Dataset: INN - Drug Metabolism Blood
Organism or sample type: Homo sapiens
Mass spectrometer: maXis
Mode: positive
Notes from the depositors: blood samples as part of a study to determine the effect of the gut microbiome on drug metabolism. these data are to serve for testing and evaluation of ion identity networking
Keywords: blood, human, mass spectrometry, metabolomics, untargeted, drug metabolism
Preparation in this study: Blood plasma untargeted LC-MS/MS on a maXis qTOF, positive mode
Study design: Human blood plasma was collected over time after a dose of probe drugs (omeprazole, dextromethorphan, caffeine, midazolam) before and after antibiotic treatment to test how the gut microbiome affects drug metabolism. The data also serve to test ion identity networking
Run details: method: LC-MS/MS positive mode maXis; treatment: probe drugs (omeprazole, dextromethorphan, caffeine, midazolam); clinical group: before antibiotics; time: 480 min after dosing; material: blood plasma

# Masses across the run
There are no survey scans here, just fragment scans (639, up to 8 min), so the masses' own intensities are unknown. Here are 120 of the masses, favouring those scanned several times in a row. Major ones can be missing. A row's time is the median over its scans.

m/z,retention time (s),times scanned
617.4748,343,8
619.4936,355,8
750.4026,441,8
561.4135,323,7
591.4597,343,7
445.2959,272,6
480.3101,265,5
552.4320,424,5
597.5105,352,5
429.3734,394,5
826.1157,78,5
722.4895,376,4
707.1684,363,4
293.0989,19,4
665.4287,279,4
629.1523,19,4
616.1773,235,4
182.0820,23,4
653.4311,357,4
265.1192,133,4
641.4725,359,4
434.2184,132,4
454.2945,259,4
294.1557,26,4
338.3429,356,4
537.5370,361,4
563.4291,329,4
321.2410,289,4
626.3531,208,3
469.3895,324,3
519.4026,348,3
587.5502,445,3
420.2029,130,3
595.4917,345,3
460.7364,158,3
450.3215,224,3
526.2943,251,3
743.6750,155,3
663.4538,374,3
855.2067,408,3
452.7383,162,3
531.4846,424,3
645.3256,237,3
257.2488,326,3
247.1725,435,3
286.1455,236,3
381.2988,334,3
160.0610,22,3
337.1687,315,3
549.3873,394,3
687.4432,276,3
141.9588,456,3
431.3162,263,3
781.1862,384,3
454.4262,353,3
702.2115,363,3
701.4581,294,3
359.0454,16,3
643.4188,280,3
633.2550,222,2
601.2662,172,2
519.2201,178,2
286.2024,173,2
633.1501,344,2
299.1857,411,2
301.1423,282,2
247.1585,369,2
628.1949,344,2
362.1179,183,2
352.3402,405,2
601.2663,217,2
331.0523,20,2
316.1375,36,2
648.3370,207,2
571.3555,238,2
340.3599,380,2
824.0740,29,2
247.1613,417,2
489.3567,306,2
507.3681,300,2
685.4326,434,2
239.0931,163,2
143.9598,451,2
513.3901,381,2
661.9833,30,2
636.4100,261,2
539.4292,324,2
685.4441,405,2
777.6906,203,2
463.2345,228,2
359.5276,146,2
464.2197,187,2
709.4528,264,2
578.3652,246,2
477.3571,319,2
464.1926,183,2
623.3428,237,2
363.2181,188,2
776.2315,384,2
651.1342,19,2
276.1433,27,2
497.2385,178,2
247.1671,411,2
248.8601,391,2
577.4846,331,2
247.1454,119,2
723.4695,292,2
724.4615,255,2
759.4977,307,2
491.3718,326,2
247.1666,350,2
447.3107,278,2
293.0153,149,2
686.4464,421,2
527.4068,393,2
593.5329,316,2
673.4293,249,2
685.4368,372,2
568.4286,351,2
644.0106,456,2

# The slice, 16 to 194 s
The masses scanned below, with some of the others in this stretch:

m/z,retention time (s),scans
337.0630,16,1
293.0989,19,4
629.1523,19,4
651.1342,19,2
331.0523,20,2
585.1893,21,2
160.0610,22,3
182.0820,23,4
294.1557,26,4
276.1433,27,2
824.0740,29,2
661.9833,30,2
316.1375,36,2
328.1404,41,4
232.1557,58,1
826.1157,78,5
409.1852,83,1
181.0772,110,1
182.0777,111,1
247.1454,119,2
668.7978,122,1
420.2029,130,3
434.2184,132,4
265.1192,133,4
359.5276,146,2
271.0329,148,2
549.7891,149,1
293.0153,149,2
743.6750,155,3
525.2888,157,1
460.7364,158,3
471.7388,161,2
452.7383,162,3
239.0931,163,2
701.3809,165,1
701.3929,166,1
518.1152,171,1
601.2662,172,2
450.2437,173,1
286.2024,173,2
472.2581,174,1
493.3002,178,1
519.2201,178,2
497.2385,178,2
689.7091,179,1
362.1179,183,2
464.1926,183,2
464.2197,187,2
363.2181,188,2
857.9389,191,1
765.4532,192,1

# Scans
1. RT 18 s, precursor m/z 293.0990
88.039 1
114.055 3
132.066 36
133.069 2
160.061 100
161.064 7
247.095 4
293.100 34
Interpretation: EDTA, C10H16N2O8, [M+H]+, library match (level 2). SMILES O=C(O)CN(CCN(CC(=O)O)CC(=O)O)CC(=O)O.
Peak assignments: m/z 293.100 C10H17N2O8+ precursor | m/z 247.095 C9H15N2O6+ (CH2O2 lost) | m/z 160.061 C6H10NO4+ (piece *CCN(CC(=O)O)CC(=O)O) | m/z 132.066 C5H10NO3+ | m/z 114.055 C5H8NO2+ | m/z 88.039 C3H6NO2+

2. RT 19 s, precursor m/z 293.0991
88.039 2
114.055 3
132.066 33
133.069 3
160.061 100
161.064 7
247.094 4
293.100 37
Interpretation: Level 2: EDTA | C10H16N2O8 | [M+H]+ | O=C(O)CN(CCN(CC(=O)O)CC(=O)O)CC(=O)O.
Peak assignments: m/z 293.100 C10H17N2O8+ precursor | m/z 247.094 C9H15N2O6+ (CH2O2 lost) | m/z 160.061 C6H10NO4+ (piece *CCN(CC(=O)O)CC(=O)O) | m/z 132.066 C5H10NO3+ | m/z 114.055 C5H8NO2+ | m/z 88.039 C3H6NO2+

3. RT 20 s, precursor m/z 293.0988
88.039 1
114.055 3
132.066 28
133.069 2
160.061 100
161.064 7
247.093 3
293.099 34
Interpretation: Neutral formula C10H16N2O8 ([M+H]+); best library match EDTA, SMILES O=C(O)CN(CCN(CC(=O)O)CC(=O)O)CC(=O)O. Regioisomers cannot be ruled out by MS2.
Peak assignments: m/z 293.099 C10H17N2O8+ precursor | m/z 247.093 C9H15N2O6+ (CH2O2 lost) | m/z 160.061 C6H10NO4+ (piece *CCN(CC(=O)O)CC(=O)O) | m/z 132.066 C5H10NO3+ | m/z 114.055 C5H8NO2+ | m/z 88.039 C3H6NO2+

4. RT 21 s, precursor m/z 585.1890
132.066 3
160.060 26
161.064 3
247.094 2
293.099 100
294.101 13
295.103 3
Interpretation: Comes out with scan 1, and together they fit one molecule, C10H16N2O8, as [M+H]+ there and [2M+H]+ here. So this ion is probably C20H33N4O16+.
Peak assignments: m/z 160.060 C6H10NO4+

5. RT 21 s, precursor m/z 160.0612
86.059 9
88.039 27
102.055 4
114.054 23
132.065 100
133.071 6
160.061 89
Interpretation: Ion formula C6H10NO4+; adduct and structure open. Possibly formed in the source. (p = 0.96).
Peak assignments: m/z 160.061 C6H10NO4+ precursor | m/z 132.065 C5H10NO3+ (CO lost) | m/z 114.054 C5H8NO2+ (CH2O2 lost) | m/z 88.039 C3H6NO2+ (C3H4O2 lost) | m/z 86.059 C4H8NO+ (C2H2O3 lost)

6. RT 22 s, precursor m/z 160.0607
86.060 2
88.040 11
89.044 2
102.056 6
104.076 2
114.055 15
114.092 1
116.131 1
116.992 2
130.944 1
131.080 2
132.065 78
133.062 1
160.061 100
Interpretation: Ion formula C6H10NO4+; adduct and structure open. Possibly formed in the source. (p = 0.96).
Peak assignments: m/z 160.061 C6H10NO4+ precursor | m/z 132.065 C5H10NO3+ (CO lost) | m/z 114.055 C5H8NO2+ (CH2O2 lost) | m/z 102.056 C4H8NO2+ (C2H2O2 lost) | m/z 88.040 C3H6NO2+ (C3H4O2 lost)

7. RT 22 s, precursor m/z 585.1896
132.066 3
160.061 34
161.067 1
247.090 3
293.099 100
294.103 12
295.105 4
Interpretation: Comes out with scan 1, and the two masses fit one molecule, C10H16N2O8, as [M+H]+ there and [2M+H]+ here. That would make the ion C20H33N4O16+.
Peak assignments: m/z 293.099 C10H17N2O8+ | m/z 160.061 C6H10NO4+

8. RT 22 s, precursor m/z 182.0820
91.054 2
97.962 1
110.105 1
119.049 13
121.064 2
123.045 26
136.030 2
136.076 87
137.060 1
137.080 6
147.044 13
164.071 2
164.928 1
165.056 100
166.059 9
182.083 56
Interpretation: C9H11NO3, seen as [M+H]+. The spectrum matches Tyrosine, NC(Cc1ccc(O)cc1)C(=O)O (MSI level 2). Regioisomers cannot be ruled out by MS2.
Peak assignments: m/z 182.083 C9H12NO3+ precursor | m/z 165.056 C9H9O3+ (NH3 lost) | m/z 147.044 C9H7O2+ (H2O + NH3 lost) | m/z 136.076 C8H10NO+ (CH2O2 lost) | m/z 123.045 C7H7O2+ (C2H5NO lost) | m/z 119.049 C8H7O+ (CH5NO2 lost)

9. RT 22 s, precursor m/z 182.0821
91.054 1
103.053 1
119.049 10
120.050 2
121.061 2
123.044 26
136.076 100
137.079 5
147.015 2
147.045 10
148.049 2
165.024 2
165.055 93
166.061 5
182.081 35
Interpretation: Neutral formula C9H11NO3 ([M+H]+); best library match Tyrosine, SMILES NC(Cc1ccc(O)cc1)C(=O)O. A positional isomer or stereoisomer could give the same spectrum.
Peak assignments: m/z 182.081 C9H12NO3+ precursor | m/z 165.055 C9H9O3+ (NH3 lost) | m/z 147.045 C9H7O2+ (H2O + NH3 lost) | m/z 136.076 C8H10NO+ (CH2O2 lost) | m/z 123.044 C7H7O2+ (C2H5NO lost) | m/z 119.049 C8H7O+ (CH5NO2 lost)

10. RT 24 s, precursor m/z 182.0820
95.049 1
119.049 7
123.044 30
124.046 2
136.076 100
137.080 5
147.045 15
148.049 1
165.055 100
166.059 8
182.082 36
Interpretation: Tyrosine, C9H11NO3, [M+H]+, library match (level 2). SMILES NC(Cc1ccc(O)cc1)C(=O)O.
Peak assignments: m/z 182.082 C9H12NO3+ precursor | m/z 165.055 C9H9O3+ (NH3 lost) | m/z 147.045 C9H7O2+ (H2O + NH3 lost) | m/z 136.076 C8H10NO+ (CH2O2 lost) | m/z 123.044 C7H7O2+ (C2H5NO lost) | m/z 119.049 C8H7O+ (CH5NO2 lost)

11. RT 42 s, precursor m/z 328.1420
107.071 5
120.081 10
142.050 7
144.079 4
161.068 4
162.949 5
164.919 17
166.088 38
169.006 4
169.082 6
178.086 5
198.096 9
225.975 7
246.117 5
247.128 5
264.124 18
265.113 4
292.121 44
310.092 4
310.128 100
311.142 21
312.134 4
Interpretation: Ion formula C15H22NO7+; adduct and structure open. (p = 0.91).
Peak assignments: m/z 310.128 C15H20NO6+ (H2O lost) | m/z 292.121 C15H18NO5+ (2 H2O lost) | m/z 264.124 C14H18NO4+ (CH2O2 + H2O lost) | m/z 198.096 C6H16NO6+ | m/z 178.086 C10H12NO2+ | m/z 166.088 C9H12NO2+ | m/z 142.050 C6H8NO3+ | m/z 120.081 C8H10N+ | m/z 107.071 C4H11O3+

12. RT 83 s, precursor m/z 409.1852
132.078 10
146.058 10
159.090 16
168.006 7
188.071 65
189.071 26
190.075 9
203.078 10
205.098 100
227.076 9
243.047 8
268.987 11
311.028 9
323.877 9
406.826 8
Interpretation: Ion formula C22H25N4O4+; adduct and structure open. (p = 0.99).
Peak assignments: m/z 227.076 C8H11N4O4+ | m/z 205.098 C11H13N2O2+ | m/z 203.078 C6H11N4O4+ | m/z 189.071 C15H9+ | m/z 188.071 C11H10NO2+ | m/z 159.090 C10H11N2+

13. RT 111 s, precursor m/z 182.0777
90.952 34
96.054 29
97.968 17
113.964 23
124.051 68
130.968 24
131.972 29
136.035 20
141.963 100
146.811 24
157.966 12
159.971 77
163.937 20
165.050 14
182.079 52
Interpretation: Neutral losses: NH3 to 165.050, C2H6O to 136.035.

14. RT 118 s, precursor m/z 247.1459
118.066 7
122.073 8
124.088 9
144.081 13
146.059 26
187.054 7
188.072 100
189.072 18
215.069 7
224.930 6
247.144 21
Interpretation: Ion formula C14H19N2O2+; adduct and structure open. (p = 1.00).
Peak assignments: m/z 247.144 C14H19N2O2+ precursor | m/z 188.072 C11H10NO2+ (C3H9N lost) | m/z 146.059 C9H8NO+ | m/z 144.081 C10H10N+ | m/z 118.066 C8H8N+

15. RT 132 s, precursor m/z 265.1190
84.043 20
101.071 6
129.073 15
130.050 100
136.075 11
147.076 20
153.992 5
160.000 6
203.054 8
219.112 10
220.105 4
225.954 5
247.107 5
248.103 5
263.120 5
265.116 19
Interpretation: [M+H]+, C13H16N2O4, NC(=O)CCC(NC(=O)Cc1ccccc1)C(=O)O, Phenylacetylglutamine [level 2].
Peak assignments: m/z 265.116 C13H17N2O4+ precursor | m/z 247.107 C13H15N2O3+ (H2O lost) | m/z 219.112 C12H15N2O2+ (CH2O2 lost) | m/z 147.076 C5H11N2O3+ (piece *NC(CCC(N)=O)C(=O)O) | m/z 136.075 C8H10NO+ (piece *NC(=O)Cc1ccccc1) | m/z 130.050 C5H8NO3+ (piece *C(CCC(N)=O)C(=O)O) | m/z 101.071 C4H9N2O+ | m/z 84.043 C4H6NO+

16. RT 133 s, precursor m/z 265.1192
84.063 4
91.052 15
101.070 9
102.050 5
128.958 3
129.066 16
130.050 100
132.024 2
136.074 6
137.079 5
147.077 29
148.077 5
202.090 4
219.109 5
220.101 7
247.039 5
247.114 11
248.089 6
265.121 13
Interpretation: C13H16N2O4, seen as [M+H]+; assigned to Phenylacetylglutamine, NC(=O)CCC(NC(=O)Cc1ccccc1)C(=O)O. (p = 0.92).
Peak assignments: m/z 265.121 C13H17N2O4+ precursor | m/z 248.089 C13H14NO4+ (NH3 lost) | m/z 147.077 C5H11N2O3+ (piece *NC(CCC(N)=O)C(=O)O) | m/z 130.050 C5H8NO3+ (piece *C(CCC(N)=O)C(=O)O) | m/z 129.066 C5H9N2O2+ | m/z 101.070 C4H9N2O+
Chance of each structure for C13H16N2O4 [M+H]+: Phenylacetylglutamine, NC(=O)CCC(NC(=O)Cc1ccccc1)C(=O)O, p=92% | none of these, p=8%

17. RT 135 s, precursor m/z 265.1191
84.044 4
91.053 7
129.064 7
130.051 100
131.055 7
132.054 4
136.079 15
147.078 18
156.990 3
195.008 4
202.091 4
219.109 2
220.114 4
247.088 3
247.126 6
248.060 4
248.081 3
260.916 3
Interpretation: C13H16N2O4, seen as [M+H]+; assigned to Phenylacetylglutamine, NC(=O)CCC(NC(=O)Cc1ccccc1)C(=O)O. (p = 0.92).
Peak assignments: m/z 147.078 C5H11N2O3+ (piece *NC(CCC(N)=O)C(=O)O) | m/z 130.051 C5H8NO3+ (piece *C(CCC(N)=O)C(=O)O) | m/z 129.064 C5H9N2O2+ | m/z 91.053 C7H7+ benzyl/tropylium
Chance of each structure for C13H16N2O4 [M+H]+: Phenylacetylglutamine, NC(=O)CCC(NC(=O)Cc1ccccc1)C(=O)O, p=92% | none of these, p=8%

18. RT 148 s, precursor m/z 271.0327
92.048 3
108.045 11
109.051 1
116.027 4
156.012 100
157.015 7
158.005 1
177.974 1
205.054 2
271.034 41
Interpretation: Putatively sulfamethizole (C9H10N4O2S2, [M+H]+): Cc1nnc(NS(=O)(=O)c2ccc(N)cc2)s1 No standard was run, so an isomer is possible.
Peak assignments: m/z 271.034 C9H11N4O2S2+ precursor | m/z 156.012 C6H6NO2S+ (piece *S(=O)(=O)c1ccc(N)cc1) | m/z 116.027 C3H6N3S+ | m/z 108.045 C6H6NO+

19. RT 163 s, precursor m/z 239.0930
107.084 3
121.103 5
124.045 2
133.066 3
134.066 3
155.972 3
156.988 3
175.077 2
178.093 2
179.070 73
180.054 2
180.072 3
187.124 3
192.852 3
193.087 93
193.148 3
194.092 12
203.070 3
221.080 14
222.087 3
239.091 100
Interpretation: Likely formula C12H14O5 ([M+H]+, ion C12H15O5+). (p = 0.95).
Peak assignments: m/z 239.091 C12H15O5+ precursor | m/z 221.080 C12H13O4+ (H2O lost) | m/z 193.087 C11H13O3+ (CH2O2 lost) | m/z 179.070 C10H11O3+ (C2H4O2 lost) | m/z 121.103 C9H13+
Chance of each structure for C12H14O5 [M+H]+: 3-carboxy-4-methyl-5-propylene-2-furanpropanoic acid, CC=Cc1oc(CCC(=O)O)c(C(=O)O)c1C, p=21% | 3,4-dimethyl-5-carboxyethyl-2-furanacrylic acid, Cc1c(C=CC(=O)O)oc(CCC(=O)O)c1C, p=4% | none of these, p=75%

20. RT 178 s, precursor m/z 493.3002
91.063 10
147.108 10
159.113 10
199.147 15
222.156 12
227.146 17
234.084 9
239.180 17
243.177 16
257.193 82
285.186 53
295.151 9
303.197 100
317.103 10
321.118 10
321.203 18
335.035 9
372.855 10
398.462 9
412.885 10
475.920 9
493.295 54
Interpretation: Formula C26H41FN4O2S ([M+H]+), rings plus double bonds: 8. No structure assigned.
Peak assignments: m/z 321.118 C15H18FN4OS+ | m/z 303.197 C17H24FN4+ | m/z 159.113 C7H15N2O2+

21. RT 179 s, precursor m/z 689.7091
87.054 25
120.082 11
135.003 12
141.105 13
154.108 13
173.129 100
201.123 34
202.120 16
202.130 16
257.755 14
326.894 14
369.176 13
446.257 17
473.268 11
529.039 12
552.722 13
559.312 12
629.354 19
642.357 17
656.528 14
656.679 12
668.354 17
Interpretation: Fragments with one fitting formula: 87.054 C3H7N2O+.

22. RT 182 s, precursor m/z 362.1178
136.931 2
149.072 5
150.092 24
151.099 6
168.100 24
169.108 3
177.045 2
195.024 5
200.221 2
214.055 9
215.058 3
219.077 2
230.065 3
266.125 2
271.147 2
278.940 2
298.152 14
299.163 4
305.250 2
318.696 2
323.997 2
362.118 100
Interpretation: [M+H]+ of C17H19N3O4S, probably Omeprazole sulfone, COc1ccc2nc(S(=O)(=O)Cc3ncc(C)c(OC)c3C)[nH]c2c1. (p = 0.90).
Peak assignments: m/z 362.118 C17H20N3O4S+ precursor | m/z 298.152 C17H20N3O2+ (O2S lost) | m/z 271.147 C16H19N2O2+ (CHNO2S lost) | m/z 230.065 C13H12NOS+ | m/z 219.077 C11H11N2O3+ | m/z 214.055 C9H12NO3S+ (piece *S(=O)(=O)Cc1ncc(C)c(OC)c1C) | m/z 150.092 C9H12NO+ (piece *Cc1ncc(C)c(OC)c1C) | m/z 149.072 C8H9N2O+ (piece *c1nc2ccc(OC)cc2[nH]1)
Chance of each structure for C17H19N3O4S [M+H]+: Omeprazole sulfone, COc1ccc2nc(S(=O)(=O)Cc3ncc(C)c(OC)c3C)[nH]c2c1, p=90% | none of these, p=10%

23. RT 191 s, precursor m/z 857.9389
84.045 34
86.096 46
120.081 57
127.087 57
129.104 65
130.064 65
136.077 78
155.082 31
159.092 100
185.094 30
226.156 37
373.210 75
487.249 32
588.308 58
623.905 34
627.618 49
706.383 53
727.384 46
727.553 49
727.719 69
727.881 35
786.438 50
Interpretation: Fragments with one fitting formula: 86.096 C5H12N+. Often a marker: 86.096 (leucine or isoleucine immonium); isomers are possible.

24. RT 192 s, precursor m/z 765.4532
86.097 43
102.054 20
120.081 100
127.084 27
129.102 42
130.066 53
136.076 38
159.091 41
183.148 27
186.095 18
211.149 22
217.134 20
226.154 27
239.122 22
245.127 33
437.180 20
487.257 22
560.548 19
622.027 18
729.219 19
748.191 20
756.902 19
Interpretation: Fragments with one fitting formula: 102.054 C4H8NO2+, 86.097 C5H12N+. Often a marker: 86.097 (leucine or isoleucine immonium); isomers are possible.

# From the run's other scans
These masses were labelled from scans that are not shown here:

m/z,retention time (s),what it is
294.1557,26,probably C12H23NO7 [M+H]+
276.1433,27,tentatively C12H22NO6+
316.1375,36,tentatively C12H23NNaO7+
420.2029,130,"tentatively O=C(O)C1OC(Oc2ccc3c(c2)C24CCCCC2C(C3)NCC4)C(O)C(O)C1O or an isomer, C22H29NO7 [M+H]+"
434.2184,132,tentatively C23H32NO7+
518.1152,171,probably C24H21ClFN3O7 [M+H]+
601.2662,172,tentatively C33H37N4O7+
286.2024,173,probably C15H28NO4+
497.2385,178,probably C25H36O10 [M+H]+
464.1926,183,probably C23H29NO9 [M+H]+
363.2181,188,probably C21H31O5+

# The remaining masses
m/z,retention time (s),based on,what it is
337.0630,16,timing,"probably [M+2Na-H]+ of the molecule that gives 293.0989 (putatively EDTA), usually a lab contaminant"
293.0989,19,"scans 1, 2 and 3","putatively EDTA, C10H16N2O8 [M+H]+, usually a lab contaminant"
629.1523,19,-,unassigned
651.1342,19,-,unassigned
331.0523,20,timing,"probably [M+K]+ of the molecule that gives 293.0989 (putatively EDTA), usually a lab contaminant"
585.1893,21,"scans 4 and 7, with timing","probably [2M+H]+ of the molecule that gives 293.0989 (putatively EDTA), usually a lab contaminant"
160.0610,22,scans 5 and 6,C6H10NO4+
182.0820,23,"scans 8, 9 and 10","putatively Tyrosine, C9H11NO3 [M+H]+"
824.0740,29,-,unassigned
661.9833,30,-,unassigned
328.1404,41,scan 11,C15H22NO7+
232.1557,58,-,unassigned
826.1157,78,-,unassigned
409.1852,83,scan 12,C22H25N4O4+
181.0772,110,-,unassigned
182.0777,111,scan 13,unassigned
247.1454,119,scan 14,C14H19N2O2+
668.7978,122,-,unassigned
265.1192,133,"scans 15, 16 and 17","putatively Phenylacetylglutamine, C13H16N2O4 [M+H]+"
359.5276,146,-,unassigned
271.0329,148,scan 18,"putatively sulfamethizole, C9H10N4O2S2 [M+H]+, often an added standard"
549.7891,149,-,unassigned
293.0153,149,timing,"probably [M+Na]+ of the molecule that gives 271.0329 (putatively sulfamethizole), often an added standard"
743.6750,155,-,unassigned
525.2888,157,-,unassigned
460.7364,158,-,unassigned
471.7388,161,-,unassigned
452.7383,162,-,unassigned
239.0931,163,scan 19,probably C12H14O5 [M+H]+
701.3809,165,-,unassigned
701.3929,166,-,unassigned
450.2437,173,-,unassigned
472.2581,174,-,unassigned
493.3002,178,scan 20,probably C26H41FN4O2S [M+H]+
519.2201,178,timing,probably [M+Na]+ of the molecule that gives 497.2385 (C25H36O10)
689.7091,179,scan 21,unassigned
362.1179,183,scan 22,"likely Omeprazole sulfone, C17H19N3O4S [M+H]+"
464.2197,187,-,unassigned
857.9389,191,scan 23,unassigned
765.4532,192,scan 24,unassigned

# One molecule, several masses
- At 19 s, 4 masses probably come from one molecule, putatively EDTA (C10H16N2O8), usually a lab contaminant: 293.0989 [M+H]+, 331.0523 [M+K]+, 337.0630 [M+2Na-H]+ and 585.1893 [2M+H]+.
- At 148 s, 2 masses probably come from one molecule, putatively sulfamethizole (C9H10N4O2S2), often an added standard: 271.0329 [M+H]+ and 293.0153 [M+Na]+.
- At 178 s, 2 masses probably come from one molecule, C25H36O10: 497.2385 [M+H]+ and 519.2201 [M+Na]+.